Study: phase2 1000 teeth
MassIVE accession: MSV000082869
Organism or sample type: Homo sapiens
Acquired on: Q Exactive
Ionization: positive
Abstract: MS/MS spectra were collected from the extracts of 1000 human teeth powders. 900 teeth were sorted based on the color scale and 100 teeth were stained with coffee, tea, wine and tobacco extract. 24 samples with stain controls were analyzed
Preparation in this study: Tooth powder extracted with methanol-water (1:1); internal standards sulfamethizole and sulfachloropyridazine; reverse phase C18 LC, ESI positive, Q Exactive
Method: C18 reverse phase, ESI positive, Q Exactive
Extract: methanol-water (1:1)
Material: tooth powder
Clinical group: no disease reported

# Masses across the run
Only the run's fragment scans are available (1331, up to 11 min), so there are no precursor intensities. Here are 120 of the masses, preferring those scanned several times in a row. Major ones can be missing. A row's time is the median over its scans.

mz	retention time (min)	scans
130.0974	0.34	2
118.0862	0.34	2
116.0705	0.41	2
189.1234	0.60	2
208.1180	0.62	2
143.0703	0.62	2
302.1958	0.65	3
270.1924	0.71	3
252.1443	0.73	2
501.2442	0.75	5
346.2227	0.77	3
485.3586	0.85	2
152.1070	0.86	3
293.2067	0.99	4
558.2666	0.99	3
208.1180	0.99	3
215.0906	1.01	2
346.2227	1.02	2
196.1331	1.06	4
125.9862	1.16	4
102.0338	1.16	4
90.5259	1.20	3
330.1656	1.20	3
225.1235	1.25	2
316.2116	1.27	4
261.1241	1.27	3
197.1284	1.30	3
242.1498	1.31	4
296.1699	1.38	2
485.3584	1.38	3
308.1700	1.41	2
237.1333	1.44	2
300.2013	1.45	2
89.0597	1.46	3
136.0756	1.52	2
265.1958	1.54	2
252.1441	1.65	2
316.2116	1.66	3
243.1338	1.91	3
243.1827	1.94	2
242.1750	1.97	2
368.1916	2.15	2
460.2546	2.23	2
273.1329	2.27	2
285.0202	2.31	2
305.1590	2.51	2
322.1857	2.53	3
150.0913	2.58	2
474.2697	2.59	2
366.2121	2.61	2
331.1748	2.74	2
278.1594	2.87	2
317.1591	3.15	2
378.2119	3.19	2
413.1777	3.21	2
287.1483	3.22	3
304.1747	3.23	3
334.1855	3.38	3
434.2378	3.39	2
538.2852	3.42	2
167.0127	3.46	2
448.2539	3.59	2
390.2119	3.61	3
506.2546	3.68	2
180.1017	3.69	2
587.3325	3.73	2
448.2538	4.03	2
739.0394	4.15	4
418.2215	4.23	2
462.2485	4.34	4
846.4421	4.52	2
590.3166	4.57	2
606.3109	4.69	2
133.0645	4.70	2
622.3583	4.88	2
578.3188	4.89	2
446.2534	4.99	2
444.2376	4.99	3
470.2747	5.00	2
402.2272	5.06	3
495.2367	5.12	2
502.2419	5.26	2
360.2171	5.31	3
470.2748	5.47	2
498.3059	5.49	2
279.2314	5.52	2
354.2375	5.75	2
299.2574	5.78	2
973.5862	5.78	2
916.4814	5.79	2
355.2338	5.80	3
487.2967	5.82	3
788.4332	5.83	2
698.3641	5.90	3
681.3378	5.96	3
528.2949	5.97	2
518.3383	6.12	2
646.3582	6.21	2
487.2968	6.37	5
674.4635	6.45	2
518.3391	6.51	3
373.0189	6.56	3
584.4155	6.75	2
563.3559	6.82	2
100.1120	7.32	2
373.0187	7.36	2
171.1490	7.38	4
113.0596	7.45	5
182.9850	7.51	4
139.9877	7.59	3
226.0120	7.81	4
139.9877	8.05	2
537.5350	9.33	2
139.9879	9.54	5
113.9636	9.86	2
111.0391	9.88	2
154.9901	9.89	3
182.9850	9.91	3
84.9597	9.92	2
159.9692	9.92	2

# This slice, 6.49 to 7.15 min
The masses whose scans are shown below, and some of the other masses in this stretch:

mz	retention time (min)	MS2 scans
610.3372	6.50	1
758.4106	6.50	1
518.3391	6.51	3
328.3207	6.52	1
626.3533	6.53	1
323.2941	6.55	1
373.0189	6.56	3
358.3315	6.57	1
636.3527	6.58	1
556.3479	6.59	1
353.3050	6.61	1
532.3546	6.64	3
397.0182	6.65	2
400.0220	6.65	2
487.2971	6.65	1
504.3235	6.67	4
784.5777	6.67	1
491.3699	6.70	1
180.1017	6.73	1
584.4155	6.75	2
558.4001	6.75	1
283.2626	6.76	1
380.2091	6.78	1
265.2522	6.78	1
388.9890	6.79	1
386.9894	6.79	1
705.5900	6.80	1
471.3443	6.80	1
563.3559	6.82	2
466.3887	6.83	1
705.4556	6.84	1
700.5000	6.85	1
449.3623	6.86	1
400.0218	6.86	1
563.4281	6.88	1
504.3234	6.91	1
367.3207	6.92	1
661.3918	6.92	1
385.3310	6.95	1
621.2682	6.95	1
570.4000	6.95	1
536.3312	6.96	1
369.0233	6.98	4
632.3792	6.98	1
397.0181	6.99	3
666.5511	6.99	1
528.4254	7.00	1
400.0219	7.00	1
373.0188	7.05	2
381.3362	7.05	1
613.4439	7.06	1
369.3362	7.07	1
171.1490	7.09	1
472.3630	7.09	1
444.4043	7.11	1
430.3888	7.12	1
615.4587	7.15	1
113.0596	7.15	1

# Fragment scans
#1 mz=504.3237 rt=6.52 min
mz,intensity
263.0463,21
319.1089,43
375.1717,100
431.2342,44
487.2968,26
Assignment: [M+NH4]+ of C29H43O4P; best candidate, uncertain: CC(C)(C)c1cc2c(c(C(C)(C)C)c1)OP(=O)(O)Oc1c(cc(C(C)(C)C)cc1C(C)(C)C)C2. Estimated probability 0.63.
Structure candidates for C29H43O4P [M+NH4]+, most likely first:
CC(C)(C)c1cc2c(c(C(C)(C)C)c1)OP(=O)(O)Oc1c(cc(C(C)(C)C)cc1C(C)(C)C)C2: 63%
not listed: 37%
Annotated peaks:
487.2968: C29H44O4P+ (loss of NH3)
431.2342: C25H36O4P+ (loss of C4H11N)
375.1717: C21H28O4P+
319.1089: C17H20O4P+
263.0463: C13H12O4P+

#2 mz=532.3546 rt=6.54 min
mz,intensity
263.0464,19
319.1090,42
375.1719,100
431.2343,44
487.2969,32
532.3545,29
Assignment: Ion formula probably C31H48NO6+. The selected precursor is its M+2 isotope peak.

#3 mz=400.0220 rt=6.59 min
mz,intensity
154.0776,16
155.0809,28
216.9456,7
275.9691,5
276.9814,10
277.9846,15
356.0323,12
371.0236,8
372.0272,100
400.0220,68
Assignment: Precursor loses CO to 372.0272, CO2 to 356.0323. Formula: undetermined. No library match.

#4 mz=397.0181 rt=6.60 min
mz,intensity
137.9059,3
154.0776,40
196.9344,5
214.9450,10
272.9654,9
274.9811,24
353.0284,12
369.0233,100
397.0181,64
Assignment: Precursor loses CO to 369.0233, CO2 to 353.0284. Formula candidates: C19H14BrN2O3+ 0.32. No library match.

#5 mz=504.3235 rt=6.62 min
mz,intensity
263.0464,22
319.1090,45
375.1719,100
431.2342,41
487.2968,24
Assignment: [M+NH4]+ of C29H43O4P; best candidate, uncertain: CC(C)(C)c1cc2c(c(C(C)(C)C)c1)OP(=O)(O)Oc1c(cc(C(C)(C)C)cc1C(C)(C)C)C2. Estimated probability 0.63.
Structure candidates for C29H43O4P [M+NH4]+, most likely first:
CC(C)(C)c1cc2c(c(C(C)(C)C)c1)OP(=O)(O)Oc1c(cc(C(C)(C)C)cc1C(C)(C)C)C2: 63%
not listed: 37%
Annotated peaks:
487.2968: C29H44O4P+ (loss of NH3)
431.2342: C25H36O4P+ (loss of C4H11N)
375.1719: C21H28O4P+
319.1090: C17H20O4P+
263.0464: C13H12O4P+

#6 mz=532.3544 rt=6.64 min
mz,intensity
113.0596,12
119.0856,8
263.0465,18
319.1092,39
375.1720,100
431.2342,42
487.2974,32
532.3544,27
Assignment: Ion formula probably C31H48NO6+. The selected precursor is its M+2 isotope peak.

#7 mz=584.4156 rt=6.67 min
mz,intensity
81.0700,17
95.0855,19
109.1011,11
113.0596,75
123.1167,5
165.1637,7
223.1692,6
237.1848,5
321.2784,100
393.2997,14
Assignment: Formula candidates: C32H58NO8+ 0.79. The first would be C32H54O8 as [M+NH4]+. Under C32H58NO8+: peaks explained: 393.2997 C24H41O4+, 321.2784 C21H37O2+, 237.1848 C15H25O2+, 223.1692 C14H23O2+, 165.1637 C12H21+, 123.1167 C9H15+, 113.0596 C6H9O2+, 109.1011 C8H13+, 95.0855 C7H11+, 81.0700 C6H9+. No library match.

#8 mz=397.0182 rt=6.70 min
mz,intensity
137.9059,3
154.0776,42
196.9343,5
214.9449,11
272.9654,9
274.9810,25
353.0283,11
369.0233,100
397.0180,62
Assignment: Precursor loses CO to 369.0233, CO2 to 353.0283. Formula candidates: C19H14BrN2O3+ 0.18. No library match.

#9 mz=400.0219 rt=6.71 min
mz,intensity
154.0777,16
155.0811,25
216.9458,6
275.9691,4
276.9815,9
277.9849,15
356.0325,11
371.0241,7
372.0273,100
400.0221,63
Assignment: Precursor loses CO to 372.0273, CO2 to 356.0325. Formula: undetermined. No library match.

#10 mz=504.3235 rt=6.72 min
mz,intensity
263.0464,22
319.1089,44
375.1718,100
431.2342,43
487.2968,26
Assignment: [M+NH4]+ of C29H43O4P; best candidate, uncertain: CC(C)(C)c1cc2c(c(C(C)(C)C)c1)OP(=O)(O)Oc1c(cc(C(C)(C)C)cc1C(C)(C)C)C2. Estimated probability 0.63.
Structure candidates for C29H43O4P [M+NH4]+, most likely first:
CC(C)(C)c1cc2c(c(C(C)(C)C)c1)OP(=O)(O)Oc1c(cc(C(C)(C)C)cc1C(C)(C)C)C2: 63%
not listed: 37%
Annotated peaks:
487.2968: C29H44O4P+ (loss of NH3)
431.2342: C25H36O4P+ (loss of C4H11N)
375.1718: C21H28O4P+
319.1089: C17H20O4P+
263.0464: C13H12O4P+

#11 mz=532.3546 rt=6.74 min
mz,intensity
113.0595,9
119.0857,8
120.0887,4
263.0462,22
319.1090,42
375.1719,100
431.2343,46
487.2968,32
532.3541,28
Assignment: Ion formula probably C31H48NO6+. The selected precursor is its M+2 isotope peak.

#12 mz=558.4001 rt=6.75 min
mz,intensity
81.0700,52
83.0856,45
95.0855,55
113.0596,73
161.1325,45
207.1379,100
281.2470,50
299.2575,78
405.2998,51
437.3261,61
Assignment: Ion formula probably C30H56NO8+. Estimated probability 0.53.
Annotated peaks:
437.3261: C26H45O5+
299.2575: C18H35O3+
281.2470: C18H33O2+
207.1379: C13H19O2+
161.1325: C12H17+
113.0596: C6H9O2+
95.0855: C7H11+
83.0856: C6H11+
81.0700: C6H9+

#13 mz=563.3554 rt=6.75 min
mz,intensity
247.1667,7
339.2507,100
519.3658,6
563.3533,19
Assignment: Ion formula probably C30H52NaO8+. Estimated probability 0.70.
Annotated peaks:
563.3533: precursor
519.3658: C29H52NaO6+ (loss of CO2)
339.2507: C18H36NaO4+
247.1667: C14H24NaO2+

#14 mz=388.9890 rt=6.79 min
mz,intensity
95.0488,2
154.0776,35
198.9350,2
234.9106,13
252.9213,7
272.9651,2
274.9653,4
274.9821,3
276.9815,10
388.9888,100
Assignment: Reads as inorganic or metal-containing ion. Estimated probability 0.80.

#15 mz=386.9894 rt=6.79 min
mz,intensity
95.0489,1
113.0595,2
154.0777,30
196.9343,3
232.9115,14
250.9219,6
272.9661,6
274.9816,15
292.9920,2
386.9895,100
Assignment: Reads as inorganic or metal-containing ion. Estimated probability 0.80.

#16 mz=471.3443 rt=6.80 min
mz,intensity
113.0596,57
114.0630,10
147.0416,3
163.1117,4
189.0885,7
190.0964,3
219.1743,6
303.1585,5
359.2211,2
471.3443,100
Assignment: By mass alone: 163.1117 C11H15O+, 113.0596 C6H9O2+. Formula: undetermined. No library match.

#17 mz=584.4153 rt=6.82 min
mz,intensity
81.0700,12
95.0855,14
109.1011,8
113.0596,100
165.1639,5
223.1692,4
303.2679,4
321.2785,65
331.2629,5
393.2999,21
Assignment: Formula candidates: C32H58NO8+ 0.80. The first would be C32H54O8 as [M+NH4]+. Under C32H58NO8+: peaks explained: 393.2999 C24H41O4+, 331.2629 C22H35O2+, 321.2785 C21H37O2+, 165.1639 C12H21+, 113.0596 C6H9O2+, 109.1011 C8H13+, 95.0855 C7H11+, 81.0700 C6H9+. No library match.

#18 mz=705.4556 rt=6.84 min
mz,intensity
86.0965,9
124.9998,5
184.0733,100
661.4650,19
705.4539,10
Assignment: Precursor loses CO2 to 661.4650. By mass alone: 86.0965 C5H12N+. Formula: undetermined. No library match.

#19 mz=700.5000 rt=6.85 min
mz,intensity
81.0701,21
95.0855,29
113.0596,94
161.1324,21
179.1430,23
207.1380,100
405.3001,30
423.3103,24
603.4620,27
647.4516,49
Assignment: Formula candidates: C38H70NO10+ 0.52. Under C38H70NO10+: fragments: 647.4516 C38H63O8+, 603.4620 C37H63O6+, 423.3103 C25H43O5+, 405.3001 C25H41O4+, 207.1380 C13H19O2+, 179.1430 C12H19O+, 161.1324 C12H17+, 113.0596 C6H9O2+, 95.0855 C7H11+, 81.0701 C6H9+. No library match.

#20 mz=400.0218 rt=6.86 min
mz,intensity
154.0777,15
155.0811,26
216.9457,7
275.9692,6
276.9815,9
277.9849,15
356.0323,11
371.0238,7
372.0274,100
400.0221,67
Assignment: Precursor loses CO to 372.0274, CO2 to 356.0323. Formula: undetermined. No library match.

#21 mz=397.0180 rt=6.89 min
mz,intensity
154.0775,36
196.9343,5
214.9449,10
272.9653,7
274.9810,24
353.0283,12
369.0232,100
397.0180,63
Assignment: Precursor loses CO to 369.0232, CO2 to 353.0283. Formula candidates: C19H14BrN2O3+ 0.32. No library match.

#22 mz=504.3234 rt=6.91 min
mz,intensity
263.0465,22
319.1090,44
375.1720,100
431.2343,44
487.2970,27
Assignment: [M+NH4]+ of C29H43O4P; best candidate, uncertain: CC(C)(C)c1cc2c(c(C(C)(C)C)c1)OP(=O)(O)Oc1c(cc(C(C)(C)C)cc1C(C)(C)C)C2. Estimated probability 0.63.
Structure candidates for C29H43O4P [M+NH4]+, most likely first:
CC(C)(C)c1cc2c(c(C(C)(C)C)c1)OP(=O)(O)Oc1c(cc(C(C)(C)C)cc1C(C)(C)C)C2: 63%
not listed: 37%
Annotated peaks:
487.2970: C29H44O4P+ (loss of NH3)
431.2343: C25H36O4P+ (loss of C4H11N)
375.1720: C21H28O4P+
319.1090: C17H20O4P+
263.0465: C13H12O4P+

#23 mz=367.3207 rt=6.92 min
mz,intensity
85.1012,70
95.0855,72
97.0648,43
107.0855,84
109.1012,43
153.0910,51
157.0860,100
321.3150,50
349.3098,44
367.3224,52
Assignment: Composition C23H43O3+; not identified further. Estimated probability 0.97.
Annotated peaks:
367.3224: precursor
349.3098: C23H41O2+ (loss of H2O)
321.3150: C22H41O+ (loss of CH2O2)
157.0860: C8H13O3+
153.0910: C9H13O2+
109.1012: C8H13+
107.0855: C8H11+
97.0648: C6H9O+
95.0855: C7H11+
85.1012: C6H13+

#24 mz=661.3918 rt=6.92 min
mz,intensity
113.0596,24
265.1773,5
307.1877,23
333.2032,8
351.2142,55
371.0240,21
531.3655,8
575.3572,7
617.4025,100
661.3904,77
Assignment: Ion formula probably C35H58NaO10+. Estimated probability 0.73.
Annotated peaks:
661.3904: precursor
617.4025: C34H58NaO8+ (loss of CO2)
351.2142: C18H32NaO5+
333.2032: C18H30NaO4+
307.1877: C16H28NaO4+
265.1773: C14H26NaO3+
113.0596: C6H9O2+

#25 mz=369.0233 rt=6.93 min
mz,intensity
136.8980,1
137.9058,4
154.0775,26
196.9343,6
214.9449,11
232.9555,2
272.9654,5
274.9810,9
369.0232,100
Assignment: Reads as inorganic or metal-containing ion. Estimated probability 0.80.

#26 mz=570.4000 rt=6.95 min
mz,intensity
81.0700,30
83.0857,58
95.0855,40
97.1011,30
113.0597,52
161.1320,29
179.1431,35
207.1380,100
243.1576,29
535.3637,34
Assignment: Precursor loses H2O + NH3 to 535.3637. Formula candidates: C31H56NO8+ 0.82. Under C31H56NO8+: fragments: 535.3637 C31H51O7+, 207.1380 C13H19O2+, 179.1431 C12H19O+, 161.1320 C12H17+, 113.0597 C6H9O2+, 97.1011 C7H13+, 95.0855 C7H11+, 83.0857 C6H11+, 81.0700 C6H9+. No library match.

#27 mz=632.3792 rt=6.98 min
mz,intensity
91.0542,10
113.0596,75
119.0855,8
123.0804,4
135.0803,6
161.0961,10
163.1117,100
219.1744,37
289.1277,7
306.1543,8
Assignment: Ion formula probably C35H54NO9+. Estimated probability 0.64.
Annotated peaks:
306.1543: C13H24NO7+
289.1277: C13H21O7+
219.1744: C15H23O+
163.1117: C11H15O+
161.0961: C11H13O+
135.0803: C9H11O+
119.0855: C9H11+
113.0596: C6H9O2+
91.0542: C7H7+

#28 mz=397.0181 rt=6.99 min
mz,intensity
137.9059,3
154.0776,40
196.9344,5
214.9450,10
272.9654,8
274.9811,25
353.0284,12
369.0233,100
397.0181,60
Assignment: Precursor loses CO to 369.0233, CO2 to 353.0284. Formula candidates: C19H14BrN2O3+ 0.32. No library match.

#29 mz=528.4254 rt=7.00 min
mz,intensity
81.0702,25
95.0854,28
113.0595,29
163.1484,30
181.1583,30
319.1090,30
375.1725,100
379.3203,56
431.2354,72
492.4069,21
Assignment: Ion formula probably C30H58NO6+. Estimated probability 0.62.
Annotated peaks:
492.4069: C30H54NO4+ (loss of 2 H2O)
379.3203: C24H43O3+
181.1583: C12H21O+
163.1484: C12H19+
113.0595: C6H9O2+
95.0854: C7H11+
81.0702: C6H9+

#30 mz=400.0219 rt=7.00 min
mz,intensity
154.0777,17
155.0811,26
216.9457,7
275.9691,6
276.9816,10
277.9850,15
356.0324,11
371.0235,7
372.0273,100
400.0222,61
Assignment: Precursor loses CO to 372.0273, CO2 to 356.0324. Formula: undetermined. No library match.

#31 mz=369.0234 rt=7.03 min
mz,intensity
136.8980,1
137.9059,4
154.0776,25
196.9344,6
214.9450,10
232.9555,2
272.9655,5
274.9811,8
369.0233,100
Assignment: Reads as inorganic or metal-containing ion. Estimated probability 0.80.

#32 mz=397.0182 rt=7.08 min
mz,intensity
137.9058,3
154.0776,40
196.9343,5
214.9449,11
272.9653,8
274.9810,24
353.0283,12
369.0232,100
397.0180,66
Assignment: Precursor loses CO to 369.0232, CO2 to 353.0283. Formula candidates: C19H14BrN2O3+ 0.18. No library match.

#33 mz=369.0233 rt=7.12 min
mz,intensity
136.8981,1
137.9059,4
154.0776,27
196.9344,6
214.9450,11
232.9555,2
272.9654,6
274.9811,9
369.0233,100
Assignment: Reads as inorganic or metal-containing ion. Estimated probability 0.80.

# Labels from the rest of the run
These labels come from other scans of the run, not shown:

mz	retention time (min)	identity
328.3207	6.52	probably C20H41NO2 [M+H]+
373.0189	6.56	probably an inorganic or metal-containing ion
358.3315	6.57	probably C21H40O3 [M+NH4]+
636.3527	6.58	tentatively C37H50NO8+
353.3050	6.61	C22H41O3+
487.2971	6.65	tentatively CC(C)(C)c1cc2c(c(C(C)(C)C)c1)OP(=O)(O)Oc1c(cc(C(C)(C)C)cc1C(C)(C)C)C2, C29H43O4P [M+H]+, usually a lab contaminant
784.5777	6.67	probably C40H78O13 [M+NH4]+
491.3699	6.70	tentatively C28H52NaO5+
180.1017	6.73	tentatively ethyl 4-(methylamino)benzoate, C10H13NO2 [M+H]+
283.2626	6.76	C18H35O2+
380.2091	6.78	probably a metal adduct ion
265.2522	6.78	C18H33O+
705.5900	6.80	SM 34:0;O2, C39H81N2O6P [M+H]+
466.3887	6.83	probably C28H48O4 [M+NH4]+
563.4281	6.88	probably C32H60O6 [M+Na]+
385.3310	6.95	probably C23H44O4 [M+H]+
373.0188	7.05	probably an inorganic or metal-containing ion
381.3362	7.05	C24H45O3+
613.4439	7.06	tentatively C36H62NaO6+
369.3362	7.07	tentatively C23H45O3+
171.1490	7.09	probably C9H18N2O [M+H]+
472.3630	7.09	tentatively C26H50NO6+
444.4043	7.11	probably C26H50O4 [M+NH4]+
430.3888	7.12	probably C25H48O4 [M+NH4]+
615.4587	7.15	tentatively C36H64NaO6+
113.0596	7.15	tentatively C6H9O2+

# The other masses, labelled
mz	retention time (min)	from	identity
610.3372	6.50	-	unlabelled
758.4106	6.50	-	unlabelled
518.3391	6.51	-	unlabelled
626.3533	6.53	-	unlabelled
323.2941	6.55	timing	probably [M+H-H2O]+ of the molecule that gives 358.3315 (C21H40O3)
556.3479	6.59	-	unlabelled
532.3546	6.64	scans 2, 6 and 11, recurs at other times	perhaps an isotope peak of C31H48NO6+ (perhaps background, or a peak's tail)
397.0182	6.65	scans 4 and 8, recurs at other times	unlabelled (perhaps background, or a peak's tail)
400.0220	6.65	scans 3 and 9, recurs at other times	unlabelled (perhaps background, or a peak's tail)
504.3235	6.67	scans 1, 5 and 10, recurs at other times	tentatively CC(C)(C)c1cc2c(c(C(C)(C)C)c1)OP(=O)(O)Oc1c(cc(C(C)(C)C)cc1C(C)(C)C)C2, C29H43O4P [M+NH4]+, usually a lab contaminant (perhaps background, or a peak's tail)
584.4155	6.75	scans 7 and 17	unlabelled
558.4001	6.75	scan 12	tentatively C30H56NO8+
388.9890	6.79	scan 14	probably an inorganic or metal-containing ion
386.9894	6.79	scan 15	probably an inorganic or metal-containing ion
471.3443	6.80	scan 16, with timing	probably [M+Na]+ of the molecule that gives 466.3887 (C28H48O4)
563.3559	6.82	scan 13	tentatively C30H52NaO8+
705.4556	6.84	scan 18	unlabelled
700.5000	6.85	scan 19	unlabelled
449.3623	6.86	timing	probably [M+H]+ of the molecule that gives 466.3887 (C28H48O4)
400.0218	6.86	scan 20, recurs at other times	unlabelled (perhaps background, or a peak's tail)
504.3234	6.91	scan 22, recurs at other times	tentatively CC(C)(C)c1cc2c(c(C(C)(C)C)c1)OP(=O)(O)Oc1c(cc(C(C)(C)C)cc1C(C)(C)C)C2, C29H43O4P [M+NH4]+, usually a lab contaminant (perhaps background, or a peak's tail)
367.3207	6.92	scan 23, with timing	probably [M+H-H2O]+ of the molecule that gives 385.3310 (C23H44O4)
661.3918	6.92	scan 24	tentatively C35H58NaO10+
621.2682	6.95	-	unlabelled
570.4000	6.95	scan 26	unlabelled
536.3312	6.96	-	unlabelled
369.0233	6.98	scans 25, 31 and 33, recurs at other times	probably an inorganic or metal-containing ion (perhaps background, or a peak's tail)
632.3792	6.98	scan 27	tentatively C35H54NO9+
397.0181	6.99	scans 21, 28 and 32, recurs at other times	unlabelled (perhaps background, or a peak's tail)
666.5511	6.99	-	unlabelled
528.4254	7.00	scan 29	tentatively C30H58NO6+
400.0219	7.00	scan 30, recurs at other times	unlabelled (perhaps background, or a peak's tail)

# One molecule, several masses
- At 6.57 min, 2 masses probably come from one molecule, C21H40O3: 358.3315 [M+NH4]+ and 323.2941 [M+H-H2O]+.
- At 6.83 min, 3 masses probably come from one molecule, C28H48O4: 466.3887 [M+NH4]+, 449.3623 [M+H]+ and 471.3443 [M+Na]+.
- At 6.95 min, 2 masses probably come from one molecule, C23H44O4: 385.3310 [M+H]+ and 367.3207 [M+H-H2O]+.